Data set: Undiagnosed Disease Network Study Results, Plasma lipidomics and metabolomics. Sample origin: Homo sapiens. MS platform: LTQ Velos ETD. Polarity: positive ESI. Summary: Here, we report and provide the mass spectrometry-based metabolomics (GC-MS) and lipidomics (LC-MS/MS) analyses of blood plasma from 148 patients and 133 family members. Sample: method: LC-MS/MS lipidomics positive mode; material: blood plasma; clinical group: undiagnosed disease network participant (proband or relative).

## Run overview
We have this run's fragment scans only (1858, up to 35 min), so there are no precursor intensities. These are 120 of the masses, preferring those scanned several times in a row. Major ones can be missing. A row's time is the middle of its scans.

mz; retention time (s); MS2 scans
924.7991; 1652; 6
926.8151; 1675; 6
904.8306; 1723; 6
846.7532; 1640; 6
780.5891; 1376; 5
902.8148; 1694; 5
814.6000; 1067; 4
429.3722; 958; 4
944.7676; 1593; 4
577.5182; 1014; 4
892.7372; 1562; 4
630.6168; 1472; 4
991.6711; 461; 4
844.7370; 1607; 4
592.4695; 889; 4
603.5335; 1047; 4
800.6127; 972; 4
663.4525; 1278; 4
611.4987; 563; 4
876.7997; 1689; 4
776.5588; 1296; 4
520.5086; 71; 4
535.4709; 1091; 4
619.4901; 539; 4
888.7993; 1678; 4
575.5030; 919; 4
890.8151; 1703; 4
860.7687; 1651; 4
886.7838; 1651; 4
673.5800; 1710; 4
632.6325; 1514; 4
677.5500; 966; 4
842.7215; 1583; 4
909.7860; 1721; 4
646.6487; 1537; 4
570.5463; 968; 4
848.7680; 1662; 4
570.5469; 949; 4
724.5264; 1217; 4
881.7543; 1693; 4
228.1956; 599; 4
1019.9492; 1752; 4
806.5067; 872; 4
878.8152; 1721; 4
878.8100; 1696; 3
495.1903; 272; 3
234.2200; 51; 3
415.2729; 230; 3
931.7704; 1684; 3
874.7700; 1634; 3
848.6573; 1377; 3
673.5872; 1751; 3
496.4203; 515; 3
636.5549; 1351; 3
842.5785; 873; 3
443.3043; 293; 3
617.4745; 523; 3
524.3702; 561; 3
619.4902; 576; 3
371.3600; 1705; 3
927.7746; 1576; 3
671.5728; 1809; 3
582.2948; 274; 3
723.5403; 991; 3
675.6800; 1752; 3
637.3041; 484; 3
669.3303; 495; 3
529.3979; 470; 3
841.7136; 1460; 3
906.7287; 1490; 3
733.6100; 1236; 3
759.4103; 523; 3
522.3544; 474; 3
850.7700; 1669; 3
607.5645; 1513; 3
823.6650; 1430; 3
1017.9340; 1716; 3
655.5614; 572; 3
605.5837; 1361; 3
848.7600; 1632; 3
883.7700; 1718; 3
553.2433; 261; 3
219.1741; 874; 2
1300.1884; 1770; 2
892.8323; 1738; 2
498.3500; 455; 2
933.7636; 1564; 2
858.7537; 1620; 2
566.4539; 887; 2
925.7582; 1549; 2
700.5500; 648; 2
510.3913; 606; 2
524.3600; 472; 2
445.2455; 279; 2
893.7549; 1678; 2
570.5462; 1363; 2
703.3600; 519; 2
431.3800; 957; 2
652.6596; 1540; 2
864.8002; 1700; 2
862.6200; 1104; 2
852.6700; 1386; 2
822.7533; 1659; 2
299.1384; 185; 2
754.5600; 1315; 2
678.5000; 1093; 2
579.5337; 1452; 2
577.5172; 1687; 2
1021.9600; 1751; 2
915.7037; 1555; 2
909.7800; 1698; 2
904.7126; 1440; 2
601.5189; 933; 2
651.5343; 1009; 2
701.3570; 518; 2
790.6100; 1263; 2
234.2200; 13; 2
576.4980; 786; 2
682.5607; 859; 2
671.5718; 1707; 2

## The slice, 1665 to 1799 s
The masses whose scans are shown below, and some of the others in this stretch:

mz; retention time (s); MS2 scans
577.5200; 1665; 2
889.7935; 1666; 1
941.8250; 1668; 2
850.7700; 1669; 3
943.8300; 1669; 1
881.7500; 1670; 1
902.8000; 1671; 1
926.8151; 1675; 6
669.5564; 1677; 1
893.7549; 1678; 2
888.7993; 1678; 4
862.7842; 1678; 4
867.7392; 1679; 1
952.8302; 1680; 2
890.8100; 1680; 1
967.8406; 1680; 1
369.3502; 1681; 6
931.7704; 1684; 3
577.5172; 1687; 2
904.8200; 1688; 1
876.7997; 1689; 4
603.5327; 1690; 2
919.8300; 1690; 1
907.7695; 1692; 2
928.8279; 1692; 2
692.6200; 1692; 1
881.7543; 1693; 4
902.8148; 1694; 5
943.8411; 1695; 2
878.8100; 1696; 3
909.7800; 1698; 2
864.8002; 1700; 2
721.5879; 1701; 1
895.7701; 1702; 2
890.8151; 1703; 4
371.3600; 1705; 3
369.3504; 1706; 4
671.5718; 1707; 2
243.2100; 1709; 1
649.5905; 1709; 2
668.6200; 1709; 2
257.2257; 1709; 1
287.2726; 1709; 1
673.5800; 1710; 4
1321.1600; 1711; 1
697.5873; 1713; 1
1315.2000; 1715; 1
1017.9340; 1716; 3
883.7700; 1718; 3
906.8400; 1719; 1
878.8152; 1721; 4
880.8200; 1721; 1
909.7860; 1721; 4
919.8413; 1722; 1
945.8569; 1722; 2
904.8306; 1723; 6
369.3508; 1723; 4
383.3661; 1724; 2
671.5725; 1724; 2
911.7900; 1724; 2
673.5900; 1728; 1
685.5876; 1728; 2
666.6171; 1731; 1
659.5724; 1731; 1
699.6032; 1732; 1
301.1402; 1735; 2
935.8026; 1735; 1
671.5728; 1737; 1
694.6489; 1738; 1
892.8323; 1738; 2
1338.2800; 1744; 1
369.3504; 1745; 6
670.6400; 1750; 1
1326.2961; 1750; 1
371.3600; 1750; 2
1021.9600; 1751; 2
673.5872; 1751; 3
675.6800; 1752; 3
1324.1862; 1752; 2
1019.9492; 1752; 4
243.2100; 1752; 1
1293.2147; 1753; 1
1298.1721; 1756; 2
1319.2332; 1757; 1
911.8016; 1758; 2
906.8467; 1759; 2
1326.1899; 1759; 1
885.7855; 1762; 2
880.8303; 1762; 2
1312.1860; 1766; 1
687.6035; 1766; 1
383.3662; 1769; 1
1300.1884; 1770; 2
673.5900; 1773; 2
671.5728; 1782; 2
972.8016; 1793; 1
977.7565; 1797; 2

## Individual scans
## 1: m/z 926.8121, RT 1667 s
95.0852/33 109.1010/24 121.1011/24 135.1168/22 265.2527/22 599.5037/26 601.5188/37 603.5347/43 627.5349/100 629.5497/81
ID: [M+NH4]+ of TG 56:5, C59H104O6 (rule-based lipid annotation).
Fragment ions: 629.5497 C41H73O4+; 627.5349 C41H71O4+; 603.5347 C39H71O4+; 601.5188 C39H69O4+; 599.5037 C39H67O4+; 265.2527 C18H33O+; 135.1168 C10H15+; 121.1011 C9H13+; 109.1010 C8H13+; 95.0852 C7H11+

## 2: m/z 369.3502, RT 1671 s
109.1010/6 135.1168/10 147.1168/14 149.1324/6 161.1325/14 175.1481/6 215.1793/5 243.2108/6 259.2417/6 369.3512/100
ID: Ion formula C27H45+; adduct and structure open. Estimated probability 1.00. Class: Steroids and steroid derivatives.
Fragment ions: 369.3512 C27H45+ precursor; 259.2417 C19H31+; 243.2108 C18H27+; 215.1793 C16H23+; 175.1481 C13H19+; 161.1325 C12H17+; 149.1324 C11H17+; 147.1168 C11H15+; 135.1168 C10H15+; 109.1010 C8H13+

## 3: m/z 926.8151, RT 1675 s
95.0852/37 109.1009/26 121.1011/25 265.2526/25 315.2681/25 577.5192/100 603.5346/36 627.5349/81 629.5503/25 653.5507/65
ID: Lipid: TG 56:5 (C59H104O6, [M+NH4]+).
Fragment ions: 653.5507 C43H73O4+; 629.5503 C41H73O4+; 627.5349 C41H71O4+; 603.5346 C39H71O4+; 577.5192 C37H69O4+; 315.2681 C22H35O+; 265.2526 C18H33O+; 121.1011 C9H13+; 109.1009 C8H13+; 95.0852 C7H11+

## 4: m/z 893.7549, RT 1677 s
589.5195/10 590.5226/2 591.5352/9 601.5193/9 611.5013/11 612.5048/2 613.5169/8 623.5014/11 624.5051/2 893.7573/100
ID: C56H102NaO6+; most likely C56H102O6 as [M+Na]+. No structure assigned. Estimated probability 0.96. Class: Glycerolipids.
Fragment ions: 893.7573 C56H102NaO6+ precursor; 623.5014 C39H68NaO4+; 601.5193 C39H69O4+; 591.5352 C38H71O4+; 589.5195 C38H69O4+

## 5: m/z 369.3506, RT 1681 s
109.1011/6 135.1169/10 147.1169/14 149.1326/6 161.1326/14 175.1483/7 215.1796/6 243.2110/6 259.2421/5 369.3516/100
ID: Ion formula C27H45+; adduct and structure open. Estimated probability 1.00. Class: Steroids and steroid derivatives.
Fragment ions: 369.3516 C27H45+ precursor; 259.2421 C19H31+; 243.2110 C18H27+; 215.1796 C16H23+; 175.1483 C13H19+; 161.1326 C12H17+; 149.1326 C11H17+; 147.1169 C11H15+; 135.1169 C10H15+; 109.1011 C8H13+

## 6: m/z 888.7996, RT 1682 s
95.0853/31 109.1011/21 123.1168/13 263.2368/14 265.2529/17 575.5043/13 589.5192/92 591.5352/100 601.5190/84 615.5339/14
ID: Comes out with scan 4, and together they fit one molecule, C56H102O6, as [M+Na]+ there and [M+NH4]+ here. triacylglycerol; TG 53:3; C56H102O6; [M+NH4]+.
Fragment ions: 615.5339 C40H71O4+; 601.5190 C39H69O4+; 591.5352 C38H71O4+; 589.5192 C38H69O4+; 575.5043 C37H67O4+; 265.2529 C18H33O+; 263.2368 C18H31O+; 123.1168 C9H15+; 109.1011 C8H13+; 95.0853 C7H11+

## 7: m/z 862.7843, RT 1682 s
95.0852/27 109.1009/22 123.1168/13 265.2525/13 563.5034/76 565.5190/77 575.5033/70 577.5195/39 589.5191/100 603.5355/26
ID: Lipid: TG 51:2 (C54H100O6, [M+NH4]+).
Fragment ions: 603.5355 C39H71O4+; 589.5191 C38H69O4+; 577.5195 C37H69O4+; 575.5033 C37H67O4+; 565.5190 C36H69O4+; 563.5034 C36H67O4+; 265.2525 C18H33O+; 123.1168 C9H15+; 109.1009 C8H13+; 95.0852 C7H11+

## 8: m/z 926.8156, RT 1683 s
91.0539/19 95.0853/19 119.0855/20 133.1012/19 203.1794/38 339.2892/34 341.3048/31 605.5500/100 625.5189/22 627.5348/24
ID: Level 3: TG 56:5 | C59H104O6 | [M+NH4]+. Sum composition; the individual chains are not resolved.
Fragment ions: 627.5348 C41H71O4+; 625.5189 C41H69O4+; 605.5500 C39H73O4+; 341.3048 C21H41O3+; 339.2892 C21H39O3+; 203.1794 C15H23+; 133.1012 C10H13+; 119.0855 C9H11+; 95.0853 C7H11+; 91.0539 C7H7+

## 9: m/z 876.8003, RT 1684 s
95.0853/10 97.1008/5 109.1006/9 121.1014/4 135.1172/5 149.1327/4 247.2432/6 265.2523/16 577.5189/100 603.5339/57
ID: Level 3: TG 52:2 | C55H102O6 | [M+NH4]+. Sum composition; the individual chains are not resolved.
Fragment ions: 603.5339 C39H71O4+; 577.5189 C37H69O4+; 265.2523 C18H33O+; 135.1172 C10H15+; 121.1014 C9H13+; 109.1006 C8H13+; 97.1008 C7H13+; 95.0853 C7H11+

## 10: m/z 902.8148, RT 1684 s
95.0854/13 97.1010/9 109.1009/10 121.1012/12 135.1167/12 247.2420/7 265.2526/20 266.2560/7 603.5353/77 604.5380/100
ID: Level 3: TG 54:3 | C57H104O6 | [M+NH4]+.
Fragment ions: 603.5353 C39H71O4+; 265.2526 C18H33O+; 247.2420 C18H31+; 135.1167 C10H15+; 121.1012 C9H13+; 109.1009 C8H13+; 97.1010 C7H13+; 95.0854 C7H11+

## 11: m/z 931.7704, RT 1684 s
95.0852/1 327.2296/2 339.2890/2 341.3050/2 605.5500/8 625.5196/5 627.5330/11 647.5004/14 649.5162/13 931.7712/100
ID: C59H104NaO6+; most likely C59H104O6 as [M+Na]+. No structure assigned. Estimated probability 0.99. Class: Glycerolipids.
Fragment ions: 931.7712 C59H104NaO6+ precursor; 647.5004 C41H68NaO4+; 625.5196 C41H69O4+; 341.3050 C21H41O3+; 339.2890 C21H39O3+; 327.2296 C20H32NaO2+; 95.0852 C7H11+

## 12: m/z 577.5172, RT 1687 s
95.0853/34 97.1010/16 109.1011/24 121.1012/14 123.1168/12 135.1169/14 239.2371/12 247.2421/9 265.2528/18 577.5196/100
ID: Ion formula C37H69O4+; adduct and structure open. Estimated probability 1.00. Class: Glycerolipids.
Fragment ions: 577.5196 C37H69O4+ precursor; 265.2528 C18H33O+; 247.2421 C18H31+; 239.2371 C16H31O+; 135.1169 C10H15+; 123.1168 C9H15+; 121.1012 C9H13+; 109.1011 C8H13+; 97.1010 C7H13+; 95.0853 C7H11+

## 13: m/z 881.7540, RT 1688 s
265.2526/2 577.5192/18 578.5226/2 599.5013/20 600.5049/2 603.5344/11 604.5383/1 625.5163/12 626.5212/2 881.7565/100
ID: Appears at about the same time as scan 9, and the two masses fit one molecule, C55H102O6, as [M+NH4]+ there and [M+Na]+ here. So this ion is probably C55H102NaO6+.
Fragment ions: 881.7565 C55H102NaO6+ precursor; 625.5163 C39H70NaO4+; 577.5192 C37H69O4+; 265.2526 C18H33O+

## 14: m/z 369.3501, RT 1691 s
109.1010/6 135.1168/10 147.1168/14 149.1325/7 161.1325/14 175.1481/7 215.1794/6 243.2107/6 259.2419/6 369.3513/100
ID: Ion formula C27H45+; adduct and structure open. Estimated probability 1.00. Class: Steroids and steroid derivatives.
Fragment ions: 369.3513 C27H45+ precursor; 259.2419 C19H31+; 243.2107 C18H27+; 215.1794 C16H23+; 175.1481 C13H19+; 161.1325 C12H17+; 149.1325 C11H17+; 147.1168 C11H15+; 135.1168 C10H15+; 109.1010 C8H13+

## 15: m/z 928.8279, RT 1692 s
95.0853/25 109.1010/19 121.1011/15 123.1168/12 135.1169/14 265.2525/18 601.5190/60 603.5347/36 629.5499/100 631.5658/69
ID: [M+NH4]+ of TG 56:4, C59H106O6 (rule-based lipid annotation). Only the total of carbons and double bonds is known.
Fragment ions: 631.5658 C41H75O4+; 629.5499 C41H73O4+; 603.5347 C39H71O4+; 601.5190 C39H69O4+; 265.2525 C18H33O+; 135.1169 C10H15+; 123.1168 C9H15+; 121.1011 C9H13+; 109.1010 C8H13+; 95.0853 C7H11+

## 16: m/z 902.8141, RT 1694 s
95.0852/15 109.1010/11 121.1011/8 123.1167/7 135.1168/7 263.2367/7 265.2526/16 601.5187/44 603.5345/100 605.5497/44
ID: triacylglycerol; TG 54:3; C57H104O6; [M+NH4]+.
Fragment ions: 605.5497 C39H73O4+; 603.5345 C39H71O4+; 601.5187 C39H69O4+; 265.2526 C18H33O+; 263.2367 C18H31O+; 135.1168 C10H15+; 123.1167 C9H15+; 121.1011 C9H13+; 109.1010 C8H13+; 95.0852 C7H11+

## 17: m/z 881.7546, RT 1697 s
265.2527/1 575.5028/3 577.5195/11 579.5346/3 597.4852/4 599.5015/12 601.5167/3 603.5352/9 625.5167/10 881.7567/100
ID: This mass peaks at the same time as that of scan 9, and together they fit one molecule, C55H102O6, as [M+NH4]+ there and [M+Na]+ here. The ion is then C55H102NaO6+.
Fragment ions: 881.7567 C55H102NaO6+ precursor; 625.5167 C39H70NaO4+; 603.5352 C39H71O4+; 597.4852 C37H66NaO4+; 579.5346 C37H71O4+; 577.5195 C37H69O4+; 265.2527 C18H33O+

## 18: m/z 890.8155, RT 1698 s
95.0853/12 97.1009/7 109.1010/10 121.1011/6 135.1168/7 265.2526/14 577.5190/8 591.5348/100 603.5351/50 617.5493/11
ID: [M+NH4]+ of TG 53:2, C56H104O6 (rule-based lipid annotation). Only the total of carbons and double bonds is known.
Fragment ions: 617.5493 C40H73O4+; 603.5351 C39H71O4+; 591.5348 C38H71O4+; 577.5190 C37H69O4+; 265.2526 C18H33O+; 135.1168 C10H15+; 121.1011 C9H13+; 109.1010 C8H13+; 97.1009 C7H13+; 95.0853 C7H11+

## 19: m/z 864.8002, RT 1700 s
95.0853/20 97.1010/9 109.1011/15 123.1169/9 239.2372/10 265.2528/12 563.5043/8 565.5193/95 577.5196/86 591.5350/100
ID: Lipid: TG 51:1 (C54H102O6, [M+NH4]+). Sum composition; the individual chains are not resolved.
Fragment ions: 591.5350 C38H71O4+; 577.5196 C37H69O4+; 565.5193 C36H69O4+; 563.5043 C36H67O4+; 265.2528 C18H33O+; 239.2372 C16H31O+; 123.1169 C9H15+; 109.1011 C8H13+; 97.1010 C7H13+; 95.0853 C7H11+

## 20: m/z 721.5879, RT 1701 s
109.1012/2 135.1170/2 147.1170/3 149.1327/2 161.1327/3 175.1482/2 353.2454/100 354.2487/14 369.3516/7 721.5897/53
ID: A weak lead: CE 22:5, C49H78O2, [M+Na]+. Estimated probability 0.65.
Fragment ions: 721.5897 C49H78NaO2+ precursor; 369.3516 C27H45+; 353.2454 C22H34NaO2+

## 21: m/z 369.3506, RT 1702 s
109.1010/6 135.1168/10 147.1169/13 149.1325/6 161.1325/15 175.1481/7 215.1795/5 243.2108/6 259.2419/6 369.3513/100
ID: Ion formula C27H45+; adduct and structure open. Estimated probability 1.00. Class: Steroids and steroid derivatives.
Fragment ions: 369.3513 C27H45+ precursor; 259.2419 C19H31+; 243.2108 C18H27+; 215.1795 C16H23+; 175.1481 C13H19+; 161.1325 C12H17+; 149.1325 C11H17+; 147.1169 C11H15+; 135.1168 C10H15+; 109.1010 C8H13+

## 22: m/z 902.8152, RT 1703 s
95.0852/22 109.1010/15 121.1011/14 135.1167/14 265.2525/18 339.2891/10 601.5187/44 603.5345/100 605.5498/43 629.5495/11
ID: Level 3: TG 54:3 | C57H104O6 | [M+NH4]+.
Fragment ions: 629.5495 C41H73O4+; 605.5498 C39H73O4+; 603.5345 C39H71O4+; 601.5187 C39H69O4+; 339.2891 C21H39O3+; 265.2525 C18H33O+; 135.1167 C10H15+; 121.1011 C9H13+; 109.1010 C8H13+; 95.0852 C7H11+

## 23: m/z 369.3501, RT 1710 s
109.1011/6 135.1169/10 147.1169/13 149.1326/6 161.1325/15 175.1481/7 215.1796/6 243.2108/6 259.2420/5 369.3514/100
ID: Ion formula C27H45+; adduct and structure open. Estimated probability 1.00. Class: Steroids and steroid derivatives.
Fragment ions: 369.3514 C27H45+ precursor; 259.2420 C19H31+; 243.2108 C18H27+; 215.1796 C16H23+; 175.1481 C13H19+; 161.1325 C12H17+; 149.1326 C11H17+; 147.1169 C11H15+; 135.1169 C10H15+; 109.1011 C8H13+

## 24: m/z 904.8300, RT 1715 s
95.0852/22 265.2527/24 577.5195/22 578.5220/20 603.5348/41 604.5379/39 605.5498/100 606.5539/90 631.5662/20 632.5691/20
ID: Level 3: TG 54:2 | C57H106O6 | [M+NH4]+.
Fragment ions: 631.5662 C41H75O4+; 605.5498 C39H73O4+; 603.5348 C39H71O4+; 577.5195 C37H69O4+; 265.2527 C18H33O+; 95.0852 C7H11+

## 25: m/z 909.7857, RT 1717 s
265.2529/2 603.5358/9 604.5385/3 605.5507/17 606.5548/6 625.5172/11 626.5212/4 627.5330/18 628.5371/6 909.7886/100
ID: Appears at about the same time as scan 24, and together they fit one molecule, C57H106O6, as [M+NH4]+ there and [M+Na]+ here. That would make the ion C57H106NaO6+.
Fragment ions: 909.7886 C57H106NaO6+ precursor; 625.5172 C39H70NaO4+; 605.5507 C39H73O4+; 603.5358 C39H71O4+; 265.2529 C18H33O+

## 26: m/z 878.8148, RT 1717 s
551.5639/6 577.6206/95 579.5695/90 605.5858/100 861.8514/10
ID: C55H108NO6+; most likely C55H104O6 as [M+NH4]+. No structure assigned. Estimated probability 0.94. Class: Glycerolipids.
Fragment ions: 605.5858 C40H77O3+; 579.5695 C38H75O3+

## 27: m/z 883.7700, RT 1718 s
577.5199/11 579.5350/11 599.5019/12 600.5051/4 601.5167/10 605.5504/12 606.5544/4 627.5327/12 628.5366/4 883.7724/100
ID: Comes out with scan 26, and together they fit one molecule, C55H104O6, as [M+NH4]+ there and [M+Na]+ here. So this ion is probably C55H104NaO6+.
Fragment ions: 883.7724 C55H104NaO6+ precursor; 627.5327 C39H72NaO4+; 605.5504 C39H73O4+; 599.5019 C37H68NaO4+; 579.5350 C37H71O4+; 577.5199 C37H69O4+

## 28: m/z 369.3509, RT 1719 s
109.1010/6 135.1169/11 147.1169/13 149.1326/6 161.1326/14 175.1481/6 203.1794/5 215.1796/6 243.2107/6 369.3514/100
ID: Ion formula C27H45+; adduct and structure open. Estimated probability 1.00. Class: Steroids and steroid derivatives.
Fragment ions: 369.3514 C27H45+ precursor; 243.2107 C18H27+; 215.1796 C16H23+; 203.1794 C15H23+; 175.1481 C13H19+; 161.1326 C12H17+; 149.1326 C11H17+; 147.1169 C11H15+; 135.1169 C10H15+; 109.1010 C8H13+

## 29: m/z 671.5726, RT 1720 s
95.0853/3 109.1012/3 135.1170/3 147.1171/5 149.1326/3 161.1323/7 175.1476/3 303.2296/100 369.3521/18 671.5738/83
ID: A weak lead: CE 18:2, C45H76O2, [M+Na]+. Estimated probability 0.57.
Fragment ions: 671.5738 C45H76NaO2+ precursor; 369.3521 C27H45+; 303.2296 C18H32NaO2+; 161.1323 C12H17+; 147.1171 C11H15+

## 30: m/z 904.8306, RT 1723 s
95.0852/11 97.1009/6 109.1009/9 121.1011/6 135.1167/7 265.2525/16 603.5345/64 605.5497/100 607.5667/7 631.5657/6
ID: Lipid: TG 54:2 (C57H106O6, [M+NH4]+).
Fragment ions: 631.5657 C41H75O4+; 607.5667 C39H75O4+; 605.5497 C39H73O4+; 603.5345 C39H71O4+; 265.2525 C18H33O+; 135.1167 C10H15+; 121.1011 C9H13+; 109.1009 C8H13+; 97.1009 C7H13+; 95.0852 C7H11+

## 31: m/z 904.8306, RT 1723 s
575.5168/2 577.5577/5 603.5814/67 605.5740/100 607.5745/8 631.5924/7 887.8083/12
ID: Best ion formula, uncertain: C57H110NO6+. A better scan would help confirm this. Estimated probability 0.79.
Fragment ions: 887.8083 C57H107O6+ (NH3 lost)

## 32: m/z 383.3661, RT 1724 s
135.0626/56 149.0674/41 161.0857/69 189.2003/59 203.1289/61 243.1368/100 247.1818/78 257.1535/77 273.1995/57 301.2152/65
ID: Ion formula C28H47+; adduct and structure open. A better scan would help confirm this. Some main peaks are unassigned, so the spectrum may be mixed.

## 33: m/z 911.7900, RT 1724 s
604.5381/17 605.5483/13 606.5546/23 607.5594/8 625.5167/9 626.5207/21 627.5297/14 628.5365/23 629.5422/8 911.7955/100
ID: Best ion formula, uncertain: C57H106NaO6+.

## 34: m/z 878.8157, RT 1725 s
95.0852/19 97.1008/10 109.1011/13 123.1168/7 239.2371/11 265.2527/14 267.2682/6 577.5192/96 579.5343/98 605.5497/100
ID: Level 3: TG 52:1 | C55H104O6 | [M+NH4]+.
Fragment ions: 605.5497 C39H73O4+; 579.5343 C37H71O4+; 577.5192 C37H69O4+; 267.2682 C18H35O+; 265.2527 C18H33O+; 239.2371 C16H31O+; 123.1168 C9H15+; 109.1011 C8H13+; 97.1008 C7H13+; 95.0852 C7H11+

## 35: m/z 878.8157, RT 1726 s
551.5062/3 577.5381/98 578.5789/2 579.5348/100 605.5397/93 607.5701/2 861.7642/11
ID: Ion formula C55H108NO6+; adduct and structure open. Estimated probability 0.98. Class: Glycerolipids. A better scan would help confirm this.
Fragment ions: 605.5397 C38H71NO4+•; 579.5348 C37H71O4+

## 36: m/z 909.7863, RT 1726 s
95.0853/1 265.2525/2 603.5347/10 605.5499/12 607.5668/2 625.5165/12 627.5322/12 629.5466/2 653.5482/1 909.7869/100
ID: Comes out with scan 24, and the two masses fit one molecule, C57H106O6, as [M+NH4]+ there and [M+Na]+ here. That would make the ion C57H106NaO6+.
Fragment ions: 909.7869 C57H106NaO6+ precursor; 653.5482 C41H74NaO4+; 629.5466 C39H74NaO4+; 625.5165 C39H70NaO4+; 607.5668 C39H75O4+; 603.5347 C39H71O4+; 265.2525 C18H33O+; 95.0853 C7H11+

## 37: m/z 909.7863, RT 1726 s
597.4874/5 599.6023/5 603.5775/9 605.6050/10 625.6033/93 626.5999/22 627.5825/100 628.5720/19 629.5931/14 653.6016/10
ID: Elutes with scan 24, and together they fit one molecule, C57H106O6, as [M+NH4]+ there and [M+Na]+ here. That would make the ion C57H106NaO6+.

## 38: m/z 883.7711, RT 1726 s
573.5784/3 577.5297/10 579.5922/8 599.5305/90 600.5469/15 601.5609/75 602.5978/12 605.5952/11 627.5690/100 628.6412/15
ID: Elutes with scan 34, and the two masses fit one molecule, C55H104O6, as [M+NH4]+ there and [M+Na]+ here. That would make the ion C55H104NaO6+.

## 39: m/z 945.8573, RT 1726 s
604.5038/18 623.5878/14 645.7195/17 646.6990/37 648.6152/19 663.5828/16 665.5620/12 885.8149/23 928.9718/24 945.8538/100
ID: Best ion formula, uncertain: C59H113N2O6+. Another ion of the same compound would help confirm this. Estimated probability 0.77.
Fragment ions: 945.8538 C59H113N2O6+ precursor; 885.8149 C57H107NO5+•; 604.5038 C38H68O5+•

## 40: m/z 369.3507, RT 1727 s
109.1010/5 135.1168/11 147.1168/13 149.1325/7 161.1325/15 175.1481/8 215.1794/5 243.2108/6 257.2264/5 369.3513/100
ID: Ion formula C27H45+; adduct and structure open. Estimated probability 1.00. Class: Steroids and steroid derivatives.
Fragment ions: 369.3513 C27H45+ precursor; 257.2264 C19H29+; 243.2108 C18H27+; 215.1794 C16H23+; 175.1481 C13H19+; 161.1325 C12H17+; 149.1325 C11H17+; 147.1168 C11H15+; 135.1168 C10H15+; 109.1010 C8H13+

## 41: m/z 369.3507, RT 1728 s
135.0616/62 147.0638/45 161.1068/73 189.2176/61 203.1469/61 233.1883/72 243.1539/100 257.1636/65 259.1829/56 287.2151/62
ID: Best ion formula, uncertain: C27H45+. A better scan would help confirm this. Some main peaks are unassigned, so the spectrum may be mixed.

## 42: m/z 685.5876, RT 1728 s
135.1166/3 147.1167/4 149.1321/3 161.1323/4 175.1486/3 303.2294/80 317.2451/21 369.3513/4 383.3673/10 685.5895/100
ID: [M+Na]+ of C46H78O2; a weak lead is SE 28:1/18:2, CCCCCC=CCC=CCCCCCCCC(=O)OC1CCC2(C)C(=CCC3C2CCC2(C)C(C(C)CCC(C)C(C)C)CCC32)C1 or something close to it. Estimated probability 0.53. Class: Steroids and steroid derivatives.
Fragment ions: 685.5895 C46H78NaO2+ precursor; 383.3673 C28H47+; 369.3513 C27H45+; 317.2451 C19H34NaO2+; 303.2294 C18H32NaO2+; 161.1323 C12H17+; 147.1167 C11H15+

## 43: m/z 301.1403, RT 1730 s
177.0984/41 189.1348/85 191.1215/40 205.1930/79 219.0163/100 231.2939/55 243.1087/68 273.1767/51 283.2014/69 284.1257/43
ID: Best ion formula, uncertain: C16H22NaO4+. A better scan would help confirm this.

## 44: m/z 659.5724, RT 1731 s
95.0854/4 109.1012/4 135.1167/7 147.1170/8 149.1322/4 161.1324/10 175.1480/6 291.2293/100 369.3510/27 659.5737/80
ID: Probably CE 17:1, C44H76O2, as [M+Na]+. Estimated probability 0.84.
Fragment ions: 659.5737 C44H76NaO2+ precursor; 369.3510 C27H45+; 291.2293 C17H32NaO2+; 175.1480 C13H19+; 161.1324 C12H17+; 147.1170 C11H15+; 135.1167 C10H15+; 109.1012 C8H13+; 95.0854 C7H11+

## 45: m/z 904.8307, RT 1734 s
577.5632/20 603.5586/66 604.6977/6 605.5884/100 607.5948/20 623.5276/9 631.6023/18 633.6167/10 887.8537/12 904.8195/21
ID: Best ion formula, uncertain: C57H110NO6+. Estimated probability 0.79.
Fragment ions: 633.6167 C42H81O3+; 631.6023 C42H79O3+; 605.5884 C40H77O3+; 603.5586 C39H73NO3+•

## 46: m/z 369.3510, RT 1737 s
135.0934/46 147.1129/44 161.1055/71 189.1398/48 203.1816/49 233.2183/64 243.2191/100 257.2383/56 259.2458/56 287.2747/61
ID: Best ion formula, uncertain: C27H45+. Some main peaks are unassigned, so the spectrum may be mixed.

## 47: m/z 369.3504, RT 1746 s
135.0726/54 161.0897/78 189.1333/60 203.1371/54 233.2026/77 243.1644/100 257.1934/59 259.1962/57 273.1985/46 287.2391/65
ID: Ion formula C27H45+; adduct and structure open. A better scan would help confirm this. Some main peaks are unassigned, so the spectrum may be mixed.

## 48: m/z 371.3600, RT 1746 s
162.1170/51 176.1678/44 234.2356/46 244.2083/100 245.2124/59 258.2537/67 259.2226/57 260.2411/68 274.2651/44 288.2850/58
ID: Not annotated.

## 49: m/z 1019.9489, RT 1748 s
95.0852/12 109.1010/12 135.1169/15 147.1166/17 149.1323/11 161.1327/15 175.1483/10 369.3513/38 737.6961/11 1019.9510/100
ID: C72H123O2+; most likely C72H122O2 as [M+H]+. No structure assigned. A better scan would help confirm this. Estimated probability 0.70.
Fragment ions: 1019.9510 C72H123O2+ precursor; 737.6961 C54H89+; 369.3513 C27H45+; 175.1483 C13H19+; 161.1327 C12H17+; 149.1323 C11H17+; 147.1166 C11H15+; 135.1169 C10H15+; 109.1010 C8H13+; 95.0852 C7H11+
Chance of each structure for C72H122O2 [M+H]+: CC(C)CCCC(C)C1CCC2C3CC=C4CC(CCCCCCCCC=CCCCCCCCC(=O)OC5CCC6(C)C(=CCC7C6CCC6(C)C(C(C)CCCC(C)C)CCC76)C5)CCC4(C)C3CCC12C: 25%; something else: 75%

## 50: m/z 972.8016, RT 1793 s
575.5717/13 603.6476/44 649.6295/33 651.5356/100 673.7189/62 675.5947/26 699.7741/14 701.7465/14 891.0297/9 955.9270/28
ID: Best ion formula, uncertain: C63H106NO6+. Estimated probability 0.80. Class: Glycerolipids.
Fragment ions: 699.7741 C50H99+; 651.5356 C43H71O4+; 649.6295 C46H81O+

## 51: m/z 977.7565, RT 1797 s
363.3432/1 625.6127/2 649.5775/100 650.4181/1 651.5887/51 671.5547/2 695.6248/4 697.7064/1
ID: Best ion formula, uncertain: C63H102NaO6+.
Fragment ions: 649.5775 C41H77O5+

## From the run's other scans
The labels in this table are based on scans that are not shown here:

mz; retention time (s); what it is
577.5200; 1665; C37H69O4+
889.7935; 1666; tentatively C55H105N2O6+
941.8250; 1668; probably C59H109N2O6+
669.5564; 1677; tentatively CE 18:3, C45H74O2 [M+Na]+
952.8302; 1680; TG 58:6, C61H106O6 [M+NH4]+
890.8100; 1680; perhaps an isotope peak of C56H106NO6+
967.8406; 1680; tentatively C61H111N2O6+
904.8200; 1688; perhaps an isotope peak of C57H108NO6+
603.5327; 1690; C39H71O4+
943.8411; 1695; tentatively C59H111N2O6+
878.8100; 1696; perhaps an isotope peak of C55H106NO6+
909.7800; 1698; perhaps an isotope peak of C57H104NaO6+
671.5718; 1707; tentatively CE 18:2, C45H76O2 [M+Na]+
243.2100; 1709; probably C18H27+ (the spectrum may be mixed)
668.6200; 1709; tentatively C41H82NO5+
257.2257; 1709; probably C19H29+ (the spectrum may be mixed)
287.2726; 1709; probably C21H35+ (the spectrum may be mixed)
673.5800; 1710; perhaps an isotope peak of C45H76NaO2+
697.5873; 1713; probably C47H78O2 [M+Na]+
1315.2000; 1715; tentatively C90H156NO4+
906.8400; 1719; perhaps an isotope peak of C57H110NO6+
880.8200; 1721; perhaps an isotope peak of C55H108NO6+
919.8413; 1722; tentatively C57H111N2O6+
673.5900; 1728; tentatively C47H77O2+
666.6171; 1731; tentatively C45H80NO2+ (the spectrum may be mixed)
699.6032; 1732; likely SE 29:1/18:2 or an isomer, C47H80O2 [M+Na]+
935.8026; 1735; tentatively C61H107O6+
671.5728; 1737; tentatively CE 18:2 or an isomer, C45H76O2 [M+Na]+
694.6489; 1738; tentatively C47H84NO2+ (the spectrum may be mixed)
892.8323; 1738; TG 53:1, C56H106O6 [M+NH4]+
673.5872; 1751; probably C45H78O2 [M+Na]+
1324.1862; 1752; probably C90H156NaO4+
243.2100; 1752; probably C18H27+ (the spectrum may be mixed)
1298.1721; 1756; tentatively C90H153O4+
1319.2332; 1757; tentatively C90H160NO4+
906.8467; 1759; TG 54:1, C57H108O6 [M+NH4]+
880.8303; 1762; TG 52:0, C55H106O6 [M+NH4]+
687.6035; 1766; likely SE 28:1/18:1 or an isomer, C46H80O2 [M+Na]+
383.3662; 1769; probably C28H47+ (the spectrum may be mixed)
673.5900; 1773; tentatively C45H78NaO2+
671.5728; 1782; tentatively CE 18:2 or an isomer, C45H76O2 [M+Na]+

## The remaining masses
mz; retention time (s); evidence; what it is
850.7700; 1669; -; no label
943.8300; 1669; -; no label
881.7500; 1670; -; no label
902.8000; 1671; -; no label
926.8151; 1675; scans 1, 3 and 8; TG 56:5, C59H104O6 [M+NH4]+
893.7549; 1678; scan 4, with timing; probably [M+Na]+ of the molecule that gives 888.7993 (TG 53:3)
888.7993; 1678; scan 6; TG 53:3, C56H102O6 [M+NH4]+
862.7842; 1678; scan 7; TG 51:2, C54H100O6 [M+NH4]+
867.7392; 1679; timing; probably [M+Na]+ of the molecule that gives 862.7842 (TG 51:2)
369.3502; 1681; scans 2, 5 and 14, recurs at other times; C27H45+ (perhaps background, or a peak's tail)
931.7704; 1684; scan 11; probably C59H104O6 [M+Na]+
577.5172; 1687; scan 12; C37H69O4+
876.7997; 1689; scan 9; TG 52:2, C55H102O6 [M+NH4]+
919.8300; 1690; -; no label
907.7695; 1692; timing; probably [M+Na]+ of the molecule that gives 902.8148 (TG 54:3)
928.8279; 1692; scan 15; TG 56:4, C59H106O6 [M+NH4]+
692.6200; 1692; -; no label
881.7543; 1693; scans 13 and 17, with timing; probably [M+Na]+ of the molecule that gives 876.7997 (TG 52:2)
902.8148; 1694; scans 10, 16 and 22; TG 54:3, C57H104O6 [M+NH4]+
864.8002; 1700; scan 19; TG 51:1, C54H102O6 [M+NH4]+
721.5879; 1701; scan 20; tentatively CE 22:5, C49H78O2 [M+Na]+
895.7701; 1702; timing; probably [M+Na]+ of the molecule that gives 890.8151 (TG 53:2)
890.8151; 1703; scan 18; TG 53:2, C56H104O6 [M+NH4]+
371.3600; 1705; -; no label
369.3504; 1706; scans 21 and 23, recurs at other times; C27H45+ (perhaps background, or a peak's tail)
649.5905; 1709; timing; probably [M+H]+ of the molecule that gives 671.5718 (tentatively CE 18:2)
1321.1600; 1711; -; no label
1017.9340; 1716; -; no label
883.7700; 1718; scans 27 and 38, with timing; probably [M+Na]+ of the molecule that gives 878.8152 (TG 52:1)
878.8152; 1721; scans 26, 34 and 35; TG 52:1, C55H104O6 [M+NH4]+
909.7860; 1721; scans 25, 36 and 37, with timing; probably [M+Na]+ of the molecule that gives 904.8306 (TG 54:2)
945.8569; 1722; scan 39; tentatively C59H113N2O6+
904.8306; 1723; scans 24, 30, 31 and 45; TG 54:2, C57H106O6 [M+NH4]+
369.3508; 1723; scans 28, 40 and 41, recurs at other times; C27H45+ (perhaps background, or a peak's tail)
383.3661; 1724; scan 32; probably C28H47+ (the spectrum may be mixed)
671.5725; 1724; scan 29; tentatively CE 18:2, C45H76O2 [M+Na]+
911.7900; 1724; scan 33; perhaps an isotope peak of C57H106NaO6+
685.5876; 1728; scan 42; tentatively SE 28:1/18:2 or an isomer, C46H78O2 [M+Na]+
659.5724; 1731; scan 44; likely CE 17:1, C44H76O2 [M+Na]+
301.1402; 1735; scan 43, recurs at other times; tentatively C16H22NaO4+ (perhaps background, or a peak's tail)
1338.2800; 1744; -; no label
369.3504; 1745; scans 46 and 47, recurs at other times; tentatively C27H45+ (the spectrum may be mixed) (perhaps background, or a peak's tail)
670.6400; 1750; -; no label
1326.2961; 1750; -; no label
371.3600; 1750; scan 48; no label
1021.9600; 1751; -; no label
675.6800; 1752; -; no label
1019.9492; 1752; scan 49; probably C72H122O2 [M+H]+
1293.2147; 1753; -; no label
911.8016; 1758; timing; probably [M+Na]+ of the molecule that gives 906.8467 (TG 54:1)
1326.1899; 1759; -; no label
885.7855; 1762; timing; probably [M+Na]+ of the molecule that gives 880.8303 (TG 52:0)
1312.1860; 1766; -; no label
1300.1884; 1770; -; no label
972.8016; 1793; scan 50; tentatively C63H106NO6+
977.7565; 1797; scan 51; tentatively C63H102NaO6+

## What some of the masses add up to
- At 1678 s, 2 masses probably come from one molecule, TG 53:3 (C56H102O6): 888.7993 [M+NH4]+ and 893.7549 [M+Na]+.
- At 1678 s, 2 masses probably come from one molecule, TG 51:2 (C54H100O6): 862.7842 [M+NH4]+ and 867.7392 [M+Na]+.
- At 1689 s, 2 masses probably come from one molecule, TG 52:2 (C55H102O6): 876.7997 [M+NH4]+ and 881.7543 [M+Na]+.
- At 1694 s, 2 masses probably come from one molecule, TG 54:3 (C57H104O6): 902.8148 [M+NH4]+ and 907.7695 [M+Na]+.
- At 1703 s, 2 masses probably come from one molecule, TG 53:2 (C56H104O6): 890.8151 [M+NH4]+ and 895.7701 [M+Na]+.
- At 1707 s, 2 masses probably come from one molecule, tentatively CE 18:2 (C45H76O2): 671.5718 [M+Na]+ and 649.5905 [M+H]+.
- At 1721 s, 2 masses probably come from one molecule, TG 52:1 (C55H104O6): 878.8152 [M+NH4]+ and 883.7700 [M+Na]+.
- At 1723 s, 2 masses probably come from one molecule, TG 54:2 (C57H106O6): 904.8306 [M+NH4]+ and 909.7860 [M+Na]+.
- At 1759 s, 2 masses probably come from one molecule, TG 54:1 (C57H108O6): 906.8467 [M+NH4]+ and 911.8016 [M+Na]+.
- At 1762 s, 2 masses probably come from one molecule, TG 52:0 (C55H106O6): 880.8303 [M+NH4]+ and 885.7855 [M+Na]+.